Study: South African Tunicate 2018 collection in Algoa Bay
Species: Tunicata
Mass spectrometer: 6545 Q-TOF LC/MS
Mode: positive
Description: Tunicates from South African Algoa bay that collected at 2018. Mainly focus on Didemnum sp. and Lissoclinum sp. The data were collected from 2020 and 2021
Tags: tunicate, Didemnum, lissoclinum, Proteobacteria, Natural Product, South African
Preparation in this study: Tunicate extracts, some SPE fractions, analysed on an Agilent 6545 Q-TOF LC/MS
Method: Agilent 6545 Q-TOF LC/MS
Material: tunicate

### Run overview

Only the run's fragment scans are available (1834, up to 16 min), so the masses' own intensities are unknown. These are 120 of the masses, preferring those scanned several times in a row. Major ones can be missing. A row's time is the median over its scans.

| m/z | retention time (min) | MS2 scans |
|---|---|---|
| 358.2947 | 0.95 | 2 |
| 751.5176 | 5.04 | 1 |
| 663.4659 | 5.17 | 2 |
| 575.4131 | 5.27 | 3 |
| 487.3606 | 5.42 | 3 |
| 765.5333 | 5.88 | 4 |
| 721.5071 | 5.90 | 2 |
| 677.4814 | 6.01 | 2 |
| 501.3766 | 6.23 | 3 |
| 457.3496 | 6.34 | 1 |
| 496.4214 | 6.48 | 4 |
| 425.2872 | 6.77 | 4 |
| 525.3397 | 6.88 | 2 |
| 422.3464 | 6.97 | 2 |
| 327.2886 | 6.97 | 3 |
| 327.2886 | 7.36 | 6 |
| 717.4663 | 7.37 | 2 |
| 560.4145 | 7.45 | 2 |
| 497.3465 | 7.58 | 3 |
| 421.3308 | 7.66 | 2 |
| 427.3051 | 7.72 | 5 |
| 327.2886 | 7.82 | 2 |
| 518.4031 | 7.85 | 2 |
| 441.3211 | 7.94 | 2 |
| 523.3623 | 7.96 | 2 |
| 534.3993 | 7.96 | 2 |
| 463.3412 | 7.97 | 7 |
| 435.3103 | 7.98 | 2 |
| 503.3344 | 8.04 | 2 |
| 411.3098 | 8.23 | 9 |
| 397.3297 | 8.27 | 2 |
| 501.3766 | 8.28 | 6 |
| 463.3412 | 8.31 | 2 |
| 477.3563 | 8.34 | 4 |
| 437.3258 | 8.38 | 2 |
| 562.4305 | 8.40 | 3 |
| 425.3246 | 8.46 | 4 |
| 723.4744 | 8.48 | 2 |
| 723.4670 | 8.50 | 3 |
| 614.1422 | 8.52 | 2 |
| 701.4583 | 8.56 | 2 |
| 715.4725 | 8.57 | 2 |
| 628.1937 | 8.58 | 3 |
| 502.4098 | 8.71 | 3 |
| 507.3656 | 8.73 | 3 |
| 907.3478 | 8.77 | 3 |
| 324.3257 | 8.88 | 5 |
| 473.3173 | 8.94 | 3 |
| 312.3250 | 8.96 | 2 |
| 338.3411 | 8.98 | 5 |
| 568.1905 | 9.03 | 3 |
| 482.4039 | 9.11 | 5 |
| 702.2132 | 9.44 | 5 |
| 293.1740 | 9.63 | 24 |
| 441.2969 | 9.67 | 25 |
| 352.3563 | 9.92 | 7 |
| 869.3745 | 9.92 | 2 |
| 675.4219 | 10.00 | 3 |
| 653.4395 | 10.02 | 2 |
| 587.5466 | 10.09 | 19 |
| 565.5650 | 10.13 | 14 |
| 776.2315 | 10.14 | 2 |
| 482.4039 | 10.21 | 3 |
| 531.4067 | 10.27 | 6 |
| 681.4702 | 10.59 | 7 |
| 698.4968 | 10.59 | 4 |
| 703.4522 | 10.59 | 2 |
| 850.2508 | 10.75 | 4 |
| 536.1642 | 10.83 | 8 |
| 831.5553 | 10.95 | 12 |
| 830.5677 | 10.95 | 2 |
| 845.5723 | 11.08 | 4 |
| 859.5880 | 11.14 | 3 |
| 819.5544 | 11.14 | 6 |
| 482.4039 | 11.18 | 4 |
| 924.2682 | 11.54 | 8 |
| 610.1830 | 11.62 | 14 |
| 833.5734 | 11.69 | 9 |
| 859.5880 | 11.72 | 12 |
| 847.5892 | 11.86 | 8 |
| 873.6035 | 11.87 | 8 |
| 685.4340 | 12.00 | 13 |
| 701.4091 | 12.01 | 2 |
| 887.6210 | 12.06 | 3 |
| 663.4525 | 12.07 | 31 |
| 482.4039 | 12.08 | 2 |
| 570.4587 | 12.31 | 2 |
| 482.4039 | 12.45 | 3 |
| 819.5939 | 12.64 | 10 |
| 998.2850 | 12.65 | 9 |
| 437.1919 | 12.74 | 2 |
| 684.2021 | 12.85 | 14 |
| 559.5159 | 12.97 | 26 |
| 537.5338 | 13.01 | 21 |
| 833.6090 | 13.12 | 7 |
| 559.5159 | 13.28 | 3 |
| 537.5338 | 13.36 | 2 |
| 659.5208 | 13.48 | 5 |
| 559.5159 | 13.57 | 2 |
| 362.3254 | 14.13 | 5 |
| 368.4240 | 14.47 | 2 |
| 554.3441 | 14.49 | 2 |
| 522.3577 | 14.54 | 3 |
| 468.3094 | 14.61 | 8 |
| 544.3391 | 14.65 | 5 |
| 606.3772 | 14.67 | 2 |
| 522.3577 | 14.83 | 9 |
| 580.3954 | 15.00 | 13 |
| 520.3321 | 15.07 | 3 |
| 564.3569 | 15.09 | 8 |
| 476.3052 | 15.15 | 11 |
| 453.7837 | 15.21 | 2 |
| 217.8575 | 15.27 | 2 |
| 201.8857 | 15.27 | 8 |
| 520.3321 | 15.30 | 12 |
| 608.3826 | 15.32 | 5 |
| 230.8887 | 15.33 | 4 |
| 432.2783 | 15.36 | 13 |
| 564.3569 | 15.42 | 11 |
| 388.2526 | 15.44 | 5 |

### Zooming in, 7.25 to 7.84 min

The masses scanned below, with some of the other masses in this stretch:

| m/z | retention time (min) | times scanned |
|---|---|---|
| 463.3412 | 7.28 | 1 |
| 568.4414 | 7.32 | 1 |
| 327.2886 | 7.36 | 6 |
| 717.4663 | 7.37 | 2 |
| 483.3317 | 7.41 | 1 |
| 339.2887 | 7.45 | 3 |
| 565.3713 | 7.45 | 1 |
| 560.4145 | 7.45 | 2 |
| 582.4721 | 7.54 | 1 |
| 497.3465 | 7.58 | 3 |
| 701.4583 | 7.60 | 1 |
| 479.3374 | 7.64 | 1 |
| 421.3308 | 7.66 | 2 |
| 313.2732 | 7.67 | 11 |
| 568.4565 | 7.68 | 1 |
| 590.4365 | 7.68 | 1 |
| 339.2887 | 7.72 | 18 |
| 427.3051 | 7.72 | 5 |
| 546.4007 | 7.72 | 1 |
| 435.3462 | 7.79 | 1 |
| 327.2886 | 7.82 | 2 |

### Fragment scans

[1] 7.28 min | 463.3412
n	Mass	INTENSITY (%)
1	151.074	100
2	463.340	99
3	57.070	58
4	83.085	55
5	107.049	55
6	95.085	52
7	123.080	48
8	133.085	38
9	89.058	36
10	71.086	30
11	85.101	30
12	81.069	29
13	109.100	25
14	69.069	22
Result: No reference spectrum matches. No confident formula. Low-mass fragments fit 95.085 C7H11+, 85.101 C6H13+, 83.085 C6H11+, 81.069 C6H9+, 71.086 C5H11+, 69.069 C5H9+, 57.070 C4H9+.

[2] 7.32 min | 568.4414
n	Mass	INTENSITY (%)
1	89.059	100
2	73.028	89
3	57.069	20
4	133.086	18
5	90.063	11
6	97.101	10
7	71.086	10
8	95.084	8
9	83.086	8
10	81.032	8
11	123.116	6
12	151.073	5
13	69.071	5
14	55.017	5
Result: Ion formula probably C29H62NO9+. Estimated probability 0.58.
Annotated peaks: 55.017 = C3H3O+ | 57.069 = C4H9+ | 71.086 = C5H11+ | 73.028 = C3H5O2+ | 83.086 = C6H11+ | 89.059 = C4H9O2+ | 97.101 = C7H13+ | 123.116 = C9H15+ | 133.086 = C6H13O3+

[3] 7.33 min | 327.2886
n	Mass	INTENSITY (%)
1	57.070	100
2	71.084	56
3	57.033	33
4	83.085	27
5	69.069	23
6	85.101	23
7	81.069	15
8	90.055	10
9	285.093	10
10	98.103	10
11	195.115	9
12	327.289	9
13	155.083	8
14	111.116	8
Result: Composition C20H39O3+; not identified further. Estimated probability 0.99.
Annotated peaks: 57.033 = C3H5O+ | 57.070 = C4H9+ | 69.069 = C5H9+ | 83.085 = C6H11+ | 85.101 = C6H13+ | 111.116 = C8H15+ | 327.289 = C20H39O3+ precursor

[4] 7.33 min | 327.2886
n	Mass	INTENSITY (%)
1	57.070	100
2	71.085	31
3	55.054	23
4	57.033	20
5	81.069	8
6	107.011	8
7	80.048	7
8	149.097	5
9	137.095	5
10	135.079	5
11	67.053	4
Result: Composition C20H39O3+; not identified further. This scan alone may not settle the call. Estimated probability 0.97.
Annotated peaks: 55.054 = C4H7+ | 57.033 = C3H5O+ | 57.070 = C4H9+ | 71.085 = C5H11+ | 81.069 = C6H9+ | 149.097 = C10H13O+

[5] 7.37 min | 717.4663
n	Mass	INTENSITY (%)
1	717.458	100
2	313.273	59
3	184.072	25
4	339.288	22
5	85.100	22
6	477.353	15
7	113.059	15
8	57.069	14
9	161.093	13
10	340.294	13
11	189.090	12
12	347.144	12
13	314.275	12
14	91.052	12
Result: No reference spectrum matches. No confident formula.

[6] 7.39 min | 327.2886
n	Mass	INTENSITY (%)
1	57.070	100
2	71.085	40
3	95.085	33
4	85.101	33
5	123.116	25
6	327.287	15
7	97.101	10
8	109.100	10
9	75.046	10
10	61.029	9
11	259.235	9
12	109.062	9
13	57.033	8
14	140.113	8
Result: Tentatively the lipid MG 17:0 (C20H40O4, [M+H-H2O]+). Estimated probability 0.64.
Annotated peaks: 57.033 = C3H5O+ | 57.070 = C4H9+ | 61.029 = C2H5O2+ | 71.085 = C5H11+ | 85.101 = C6H13+ | 95.085 = C7H11+ | 97.101 = C7H13+ | 123.116 = C9H15+ | 327.287 = C20H39O3+ precursor

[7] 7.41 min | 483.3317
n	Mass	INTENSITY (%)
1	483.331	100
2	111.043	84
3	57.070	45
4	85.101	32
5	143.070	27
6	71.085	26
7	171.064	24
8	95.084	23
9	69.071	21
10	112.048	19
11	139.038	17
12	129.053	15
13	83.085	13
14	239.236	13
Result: Ion formula probably C27H47O7+. Estimated probability 0.61.
Annotated peaks: 57.070 = C4H9+ | 69.071 = C5H9+ | 71.085 = C5H11+ | 83.085 = C6H11+ | 85.101 = C6H13+ | 111.043 = C6H7O2+ | 139.038 = C7H7O3+ | 143.070 = C7H11O3+ | 239.236 = C16H31O+ | 483.331 = C27H47O7+ precursor

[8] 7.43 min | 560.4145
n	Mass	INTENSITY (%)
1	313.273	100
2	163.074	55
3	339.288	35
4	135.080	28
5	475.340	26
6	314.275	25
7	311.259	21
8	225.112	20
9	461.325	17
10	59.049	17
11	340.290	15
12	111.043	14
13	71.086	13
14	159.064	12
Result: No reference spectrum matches. No confident formula. Low-mass fragments fit 71.086 C5H11+, 59.049 C3H7O+.

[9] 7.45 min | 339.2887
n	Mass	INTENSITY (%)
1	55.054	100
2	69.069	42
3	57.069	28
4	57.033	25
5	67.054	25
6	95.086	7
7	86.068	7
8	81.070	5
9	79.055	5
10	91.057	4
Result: Ion C21H39O3+, likely [M+H]+ of C21H38O3; structure open. Estimated probability 0.80.
Candidates for C21H38O3 [M+H]+, with the chance of each: Glycidyl oleate, CCCCCCCCC=CCCCCCCCC(=O)OCC1CO1 0.37 | not listed 0.63
Annotated peaks: 55.054 = C4H7+ | 57.033 = C3H5O+ | 67.054 = C5H7+ | 69.069 = C5H9+ | 79.055 = C6H7+ | 81.070 = C6H9+ | 95.086 = C7H11+

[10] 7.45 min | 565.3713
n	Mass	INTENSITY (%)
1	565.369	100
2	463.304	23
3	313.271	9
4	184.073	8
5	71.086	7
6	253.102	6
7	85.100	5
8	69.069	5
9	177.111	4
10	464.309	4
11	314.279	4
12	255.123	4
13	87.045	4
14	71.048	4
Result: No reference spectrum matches. No confident formula. Low-mass fragments fit 87.045 C4H7O2+, 85.100 C6H13+, 71.086 C5H11+, 69.069 C5H9+.

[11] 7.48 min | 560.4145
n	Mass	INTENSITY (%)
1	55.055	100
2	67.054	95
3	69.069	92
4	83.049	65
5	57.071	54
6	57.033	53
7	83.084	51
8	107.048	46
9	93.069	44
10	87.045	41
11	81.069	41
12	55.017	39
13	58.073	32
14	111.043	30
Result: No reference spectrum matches. Candidate ion formulas, none certain: C30H58NO8+, score 0.51. Under C30H58NO8+: peaks explained: 111.043 C6H7O2+, 107.048 C7H7O+, 93.069 C7H9+, 87.045 C4H7O2+, 83.049 C5H7O+, 81.069 C6H9+, 69.069 C5H9+, 67.054 C5H7+, 57.071 C4H9+, 57.033 C3H5O+, 55.055 C4H7+, 55.017 C3H3O+.

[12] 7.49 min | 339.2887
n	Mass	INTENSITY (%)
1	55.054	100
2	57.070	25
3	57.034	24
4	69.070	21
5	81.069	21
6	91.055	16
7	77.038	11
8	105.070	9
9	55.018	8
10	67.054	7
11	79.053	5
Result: Ion C21H39O3+, likely [M+H]+ of C21H38O3; structure open. Estimated probability 0.78.
Candidates for C21H38O3 [M+H]+, with the chance of each: Glycidyl oleate, CCCCCCCCC=CCCCCCCCC(=O)OCC1CO1 0.37 | not listed 0.63
Annotated peaks: 55.018 = C3H3O+ | 55.054 = C4H7+ | 57.034 = C3H5O+ | 57.070 = C4H9+ | 67.054 = C5H7+ | 69.070 = C5H9+ | 77.038 = C6H5+ | 79.053 = C6H7+ | 81.069 = C6H9+ | 91.055 = C7H7+ | 105.070 = C8H9+

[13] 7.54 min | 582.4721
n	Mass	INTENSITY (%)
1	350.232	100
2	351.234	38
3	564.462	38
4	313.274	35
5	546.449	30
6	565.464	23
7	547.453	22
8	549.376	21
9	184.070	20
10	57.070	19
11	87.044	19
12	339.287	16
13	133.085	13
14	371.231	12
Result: Ion formula probably C34H64NO6+. Much of the strong signal is not assigned to this ion.

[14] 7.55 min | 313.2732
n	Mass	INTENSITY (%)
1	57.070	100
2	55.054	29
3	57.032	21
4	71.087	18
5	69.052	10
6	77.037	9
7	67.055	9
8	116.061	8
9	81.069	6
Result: Ion C19H37O3+, likely [M+H]+ of C19H36O3; structure open. This scan alone may not settle the call. Estimated probability 0.73.
Annotated peaks: 55.054 = C4H7+ | 57.070 = C4H9+ | 67.055 = C5H7+ | 81.069 = C6H9+

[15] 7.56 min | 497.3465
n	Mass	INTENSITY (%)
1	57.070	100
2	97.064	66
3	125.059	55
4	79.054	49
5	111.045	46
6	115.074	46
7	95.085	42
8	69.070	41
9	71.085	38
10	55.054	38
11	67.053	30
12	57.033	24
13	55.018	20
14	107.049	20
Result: Ion formula probably C28H49O7+. Estimated probability 0.63.
Annotated peaks: 55.018 = C3H3O+ | 55.054 = C4H7+ | 57.033 = C3H5O+ | 57.070 = C4H9+ | 69.070 = C5H9+ | 71.085 = C5H11+ | 79.054 = C6H7+ | 95.085 = C7H11+ | 97.064 = C6H9O+ | 107.049 = C7H7O+ | 111.045 = C6H7O2+ | 125.059 = C7H9O2+

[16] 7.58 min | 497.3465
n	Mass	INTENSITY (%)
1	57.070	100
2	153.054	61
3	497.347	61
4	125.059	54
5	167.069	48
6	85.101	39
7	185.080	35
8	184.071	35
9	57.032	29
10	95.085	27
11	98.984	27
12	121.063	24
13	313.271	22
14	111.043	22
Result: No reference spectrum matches. No confident formula. Low-mass fragments fit 95.085 C7H11+, 85.101 C6H13+, 57.070 C4H9+.

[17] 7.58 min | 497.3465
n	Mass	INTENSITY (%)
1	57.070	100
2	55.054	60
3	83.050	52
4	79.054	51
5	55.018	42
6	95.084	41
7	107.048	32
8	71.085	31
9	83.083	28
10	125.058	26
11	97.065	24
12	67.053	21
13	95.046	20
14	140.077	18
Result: Ion formula probably C28H49O7+. Estimated probability 0.63.
Annotated peaks: 55.018 = C3H3O+ | 55.054 = C4H7+ | 57.070 = C4H9+ | 67.053 = C5H7+ | 71.085 = C5H11+ | 79.054 = C6H7+ | 83.050 = C5H7O+ | 97.065 = C6H9O+

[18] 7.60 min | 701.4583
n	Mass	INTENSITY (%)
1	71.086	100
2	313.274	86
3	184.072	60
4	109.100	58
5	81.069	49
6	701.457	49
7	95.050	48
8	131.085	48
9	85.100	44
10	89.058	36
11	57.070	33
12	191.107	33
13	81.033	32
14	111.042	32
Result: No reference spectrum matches. No confident formula. Low-mass fragments fit 131.085 C10H11+, 109.100 C8H13+, 95.050 C6H7O+, 85.100 C6H13+, 81.069 C6H9+, 71.086 C5H11+, 57.070 C4H9+.

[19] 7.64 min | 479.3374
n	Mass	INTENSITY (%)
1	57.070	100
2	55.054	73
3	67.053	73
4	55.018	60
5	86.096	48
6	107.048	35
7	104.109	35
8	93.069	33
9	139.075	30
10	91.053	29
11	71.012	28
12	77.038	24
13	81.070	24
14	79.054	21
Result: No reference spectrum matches. No confident formula. Low-mass fragments fit 91.053 C7H7+, 86.096 C5H12N+, 81.070 C6H9+, 79.054 C6H7+, 71.012 C3H3O2+, 57.070 C4H9+, 55.054 C4H7+, 55.018 C3H3O+.

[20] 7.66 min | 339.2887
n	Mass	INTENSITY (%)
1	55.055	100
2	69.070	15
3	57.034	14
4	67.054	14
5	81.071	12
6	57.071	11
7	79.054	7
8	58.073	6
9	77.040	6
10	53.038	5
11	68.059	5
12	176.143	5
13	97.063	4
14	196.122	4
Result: Ion C21H39O3+, likely [M+H]+ of C21H38O3; structure open. Estimated probability 0.78.
Candidates for C21H38O3 [M+H]+, with the chance of each: Glycidyl oleate, CCCCCCCCC=CCCCCCCCC(=O)OCC1CO1 0.37 | not listed 0.63
Annotated peaks: 53.038 = C4H5+ | 55.055 = C4H7+ | 57.034 = C3H5O+ | 67.054 = C5H7+ | 69.070 = C5H9+ | 79.054 = C6H7+

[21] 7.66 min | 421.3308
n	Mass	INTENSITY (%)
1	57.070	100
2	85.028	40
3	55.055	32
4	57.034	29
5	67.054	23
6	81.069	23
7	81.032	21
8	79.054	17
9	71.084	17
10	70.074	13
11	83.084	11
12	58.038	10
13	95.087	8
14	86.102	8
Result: Composition C26H45O4+; not identified further. Estimated probability 0.93.
Annotated peaks: 55.055 = C4H7+ | 57.034 = C3H5O+ | 57.070 = C4H9+ | 67.054 = C5H7+ | 79.054 = C6H7+ | 81.069 = C6H9+ | 85.028 = C4H5O2+

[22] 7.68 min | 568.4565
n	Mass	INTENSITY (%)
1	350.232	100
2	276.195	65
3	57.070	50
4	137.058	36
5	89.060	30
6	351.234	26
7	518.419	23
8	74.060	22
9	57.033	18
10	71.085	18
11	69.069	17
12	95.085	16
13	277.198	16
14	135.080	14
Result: Ion formula probably C33H62NO6+. Estimated probability 0.67.
Annotated peaks: 57.033 = C3H5O+ | 57.070 = C4H9+ | 69.069 = C5H9+ | 71.085 = C5H11+ | 95.085 = C7H11+ | 135.080 = C9H11O+ | 276.195 = C17H26NO2+ | 518.419 = C32H56NO4+

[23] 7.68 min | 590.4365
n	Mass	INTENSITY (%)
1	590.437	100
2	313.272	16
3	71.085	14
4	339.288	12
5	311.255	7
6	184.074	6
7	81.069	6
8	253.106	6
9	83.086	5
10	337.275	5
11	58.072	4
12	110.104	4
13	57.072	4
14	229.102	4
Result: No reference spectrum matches. Candidate ion formulas, none certain: C30H60N3O8+, score 0.11. Low-mass fragments fit 83.086 C6H11+, 81.069 C6H9+, 71.085 C5H11+.

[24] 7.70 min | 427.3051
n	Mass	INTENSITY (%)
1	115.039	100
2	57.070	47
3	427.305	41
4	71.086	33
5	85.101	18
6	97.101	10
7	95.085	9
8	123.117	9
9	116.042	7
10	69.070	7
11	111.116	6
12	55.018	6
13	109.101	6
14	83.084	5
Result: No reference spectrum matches. Candidate ion formulas, none certain: C24H43O6+, score 0.72. Top candidate: [M+H]+ of C24H42O6. Under C24H43O6+: fragment formulas: 123.117 C9H15+, 115.039 C5H7O3+, 111.116 C8H15+, 109.101 C8H13+, 97.101 C7H13+, 95.085 C7H11+, 85.101 C6H13+, 71.086 C5H11+, 69.070 C5H9+, 57.070 C4H9+, 55.018 C3H3O+.

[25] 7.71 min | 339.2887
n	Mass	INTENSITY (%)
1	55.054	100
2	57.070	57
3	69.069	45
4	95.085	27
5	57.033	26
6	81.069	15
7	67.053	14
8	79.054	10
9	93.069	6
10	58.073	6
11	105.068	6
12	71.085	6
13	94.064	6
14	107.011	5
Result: Ion C21H39O3+, likely [M+H]+ of C21H38O3; structure open. Estimated probability 0.78.
Candidates for C21H38O3 [M+H]+, with the chance of each: Glycidyl oleate, CCCCCCCCC=CCCCCCCCC(=O)OCC1CO1 0.37 | not listed 0.63
Annotated peaks: 55.054 = C4H7+ | 57.033 = C3H5O+ | 57.070 = C4H9+ | 69.069 = C5H9+ | 71.085 = C5H11+ | 79.054 = C6H7+ | 81.069 = C6H9+ | 95.085 = C7H11+

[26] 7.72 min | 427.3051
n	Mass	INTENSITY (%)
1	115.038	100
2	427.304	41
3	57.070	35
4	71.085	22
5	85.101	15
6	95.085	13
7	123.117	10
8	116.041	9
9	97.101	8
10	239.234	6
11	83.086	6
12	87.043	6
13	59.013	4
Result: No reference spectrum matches. Candidate ion formulas, none certain: C24H43O6+, score 0.79. Top candidate: [M+H]+ of C24H42O6. Under C24H43O6+: fragment formulas: 123.117 C9H15+, 115.038 C5H7O3+, 97.101 C7H13+, 95.085 C7H11+, 87.043 C4H7O2+, 85.101 C6H13+, 83.086 C6H11+, 71.085 C5H11+, 59.013 C2H3O2+, 57.070 C4H9+.

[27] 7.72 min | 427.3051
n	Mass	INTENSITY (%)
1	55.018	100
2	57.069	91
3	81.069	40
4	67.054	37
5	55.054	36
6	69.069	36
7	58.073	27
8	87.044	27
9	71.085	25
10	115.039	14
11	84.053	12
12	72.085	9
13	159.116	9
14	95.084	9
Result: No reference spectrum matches. Candidate ion formulas, none certain: C24H43O6+, score 0.73. Top candidate: [M+H]+ of C24H42O6. Under C24H43O6+: fragment formulas: 159.116 C12H15+, 115.039 C5H7O3+, 87.044 C4H7O2+, 81.069 C6H9+, 71.085 C5H11+, 67.054 C5H7+, 57.069 C4H9+, 55.054 C4H7+, 55.018 C3H3O+.

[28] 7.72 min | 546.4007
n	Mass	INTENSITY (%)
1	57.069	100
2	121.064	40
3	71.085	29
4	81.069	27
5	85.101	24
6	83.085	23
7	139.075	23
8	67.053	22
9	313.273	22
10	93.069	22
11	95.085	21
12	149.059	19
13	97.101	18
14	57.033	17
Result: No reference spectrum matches. No confident formula. Low-mass fragments fit 97.101 C7H13+, 95.085 C7H11+, 93.069 C7H9+, 85.101 C6H13+, 83.085 C6H11+, 71.085 C5H11+, 57.069 C4H9+, 57.033 C3H5O+.

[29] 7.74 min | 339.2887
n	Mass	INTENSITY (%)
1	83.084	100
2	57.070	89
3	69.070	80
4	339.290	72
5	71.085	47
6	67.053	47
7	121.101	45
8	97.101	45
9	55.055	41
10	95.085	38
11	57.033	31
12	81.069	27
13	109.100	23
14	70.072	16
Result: Composition C21H39O3+; not identified further. Estimated probability 1.00.
Annotated peaks: 55.055 = C4H7+ | 57.033 = C3H5O+ | 57.070 = C4H9+ | 67.053 = C5H7+ | 69.070 = C5H9+ | 71.085 = C5H11+ | 81.069 = C6H9+ | 95.085 = C7H11+ | 97.101 = C7H13+ | 121.101 = C9H13+ | 339.290 = C21H39O3+ precursor

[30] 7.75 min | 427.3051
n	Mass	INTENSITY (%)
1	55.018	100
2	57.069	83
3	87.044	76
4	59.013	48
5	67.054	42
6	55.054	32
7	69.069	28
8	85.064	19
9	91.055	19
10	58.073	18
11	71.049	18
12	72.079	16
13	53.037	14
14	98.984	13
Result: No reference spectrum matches. No confident formula. Low-mass fragments fit 91.055 C7H7+, 87.044 C4H7O2+, 69.069 C5H9+, 67.054 C5H7+, 59.013 C2H3O2+, 57.069 C4H9+, 55.054 C4H7+, 55.018 C3H3O+.

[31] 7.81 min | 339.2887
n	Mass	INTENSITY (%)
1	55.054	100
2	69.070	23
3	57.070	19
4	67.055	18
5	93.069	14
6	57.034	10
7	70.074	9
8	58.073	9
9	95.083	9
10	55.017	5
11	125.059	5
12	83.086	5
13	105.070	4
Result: Ion C21H39O3+, likely [M+H]+ of C21H38O3; structure open. Estimated probability 0.78.
Candidates for C21H38O3 [M+H]+, with the chance of each: Glycidyl oleate, CCCCCCCCC=CCCCCCCCC(=O)OCC1CO1 0.36 | not listed 0.64
Annotated peaks: 55.017 = C3H3O+ | 55.054 = C4H7+ | 57.034 = C3H5O+ | 57.070 = C4H9+ | 67.055 = C5H7+ | 69.070 = C5H9+ | 83.086 = C6H11+ | 93.069 = C7H9+ | 105.070 = C8H9+ | 125.059 = C7H9O2+

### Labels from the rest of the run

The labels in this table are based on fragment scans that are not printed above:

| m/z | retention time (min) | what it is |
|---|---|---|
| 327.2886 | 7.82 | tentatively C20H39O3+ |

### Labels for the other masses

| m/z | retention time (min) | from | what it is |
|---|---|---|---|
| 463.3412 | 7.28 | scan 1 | unlabelled |
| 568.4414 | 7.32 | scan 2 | tentatively C29H62NO9+ |
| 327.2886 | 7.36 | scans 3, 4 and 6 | tentatively MG 17:0, C20H40O4 [M+H-H2O]+ |
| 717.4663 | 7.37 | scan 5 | unlabelled |
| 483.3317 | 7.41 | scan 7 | tentatively C27H47O7+ |
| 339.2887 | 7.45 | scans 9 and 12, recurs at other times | probably C21H38O3 [M+H]+ (perhaps background, or a peak's tail) |
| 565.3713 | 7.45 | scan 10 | unlabelled |
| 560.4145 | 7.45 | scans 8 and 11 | unlabelled |
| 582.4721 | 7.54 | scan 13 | tentatively C34H64NO6+ (the spectrum may be mixed) |
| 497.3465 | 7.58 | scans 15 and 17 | tentatively C28H49O7+ |
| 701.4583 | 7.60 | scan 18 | unlabelled |
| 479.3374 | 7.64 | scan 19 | unlabelled |
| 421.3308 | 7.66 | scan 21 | C26H45O4+ |
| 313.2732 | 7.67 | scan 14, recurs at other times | probably C19H36O3 [M+H]+ (perhaps background, or a peak's tail) |
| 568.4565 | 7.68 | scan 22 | tentatively C33H62NO6+ |
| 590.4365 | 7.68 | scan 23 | unlabelled |
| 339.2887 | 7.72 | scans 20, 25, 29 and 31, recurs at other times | probably C21H38O3 [M+H]+ (perhaps background, or a peak's tail) |
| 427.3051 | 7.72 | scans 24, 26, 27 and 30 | unlabelled |
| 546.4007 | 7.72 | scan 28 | unlabelled |
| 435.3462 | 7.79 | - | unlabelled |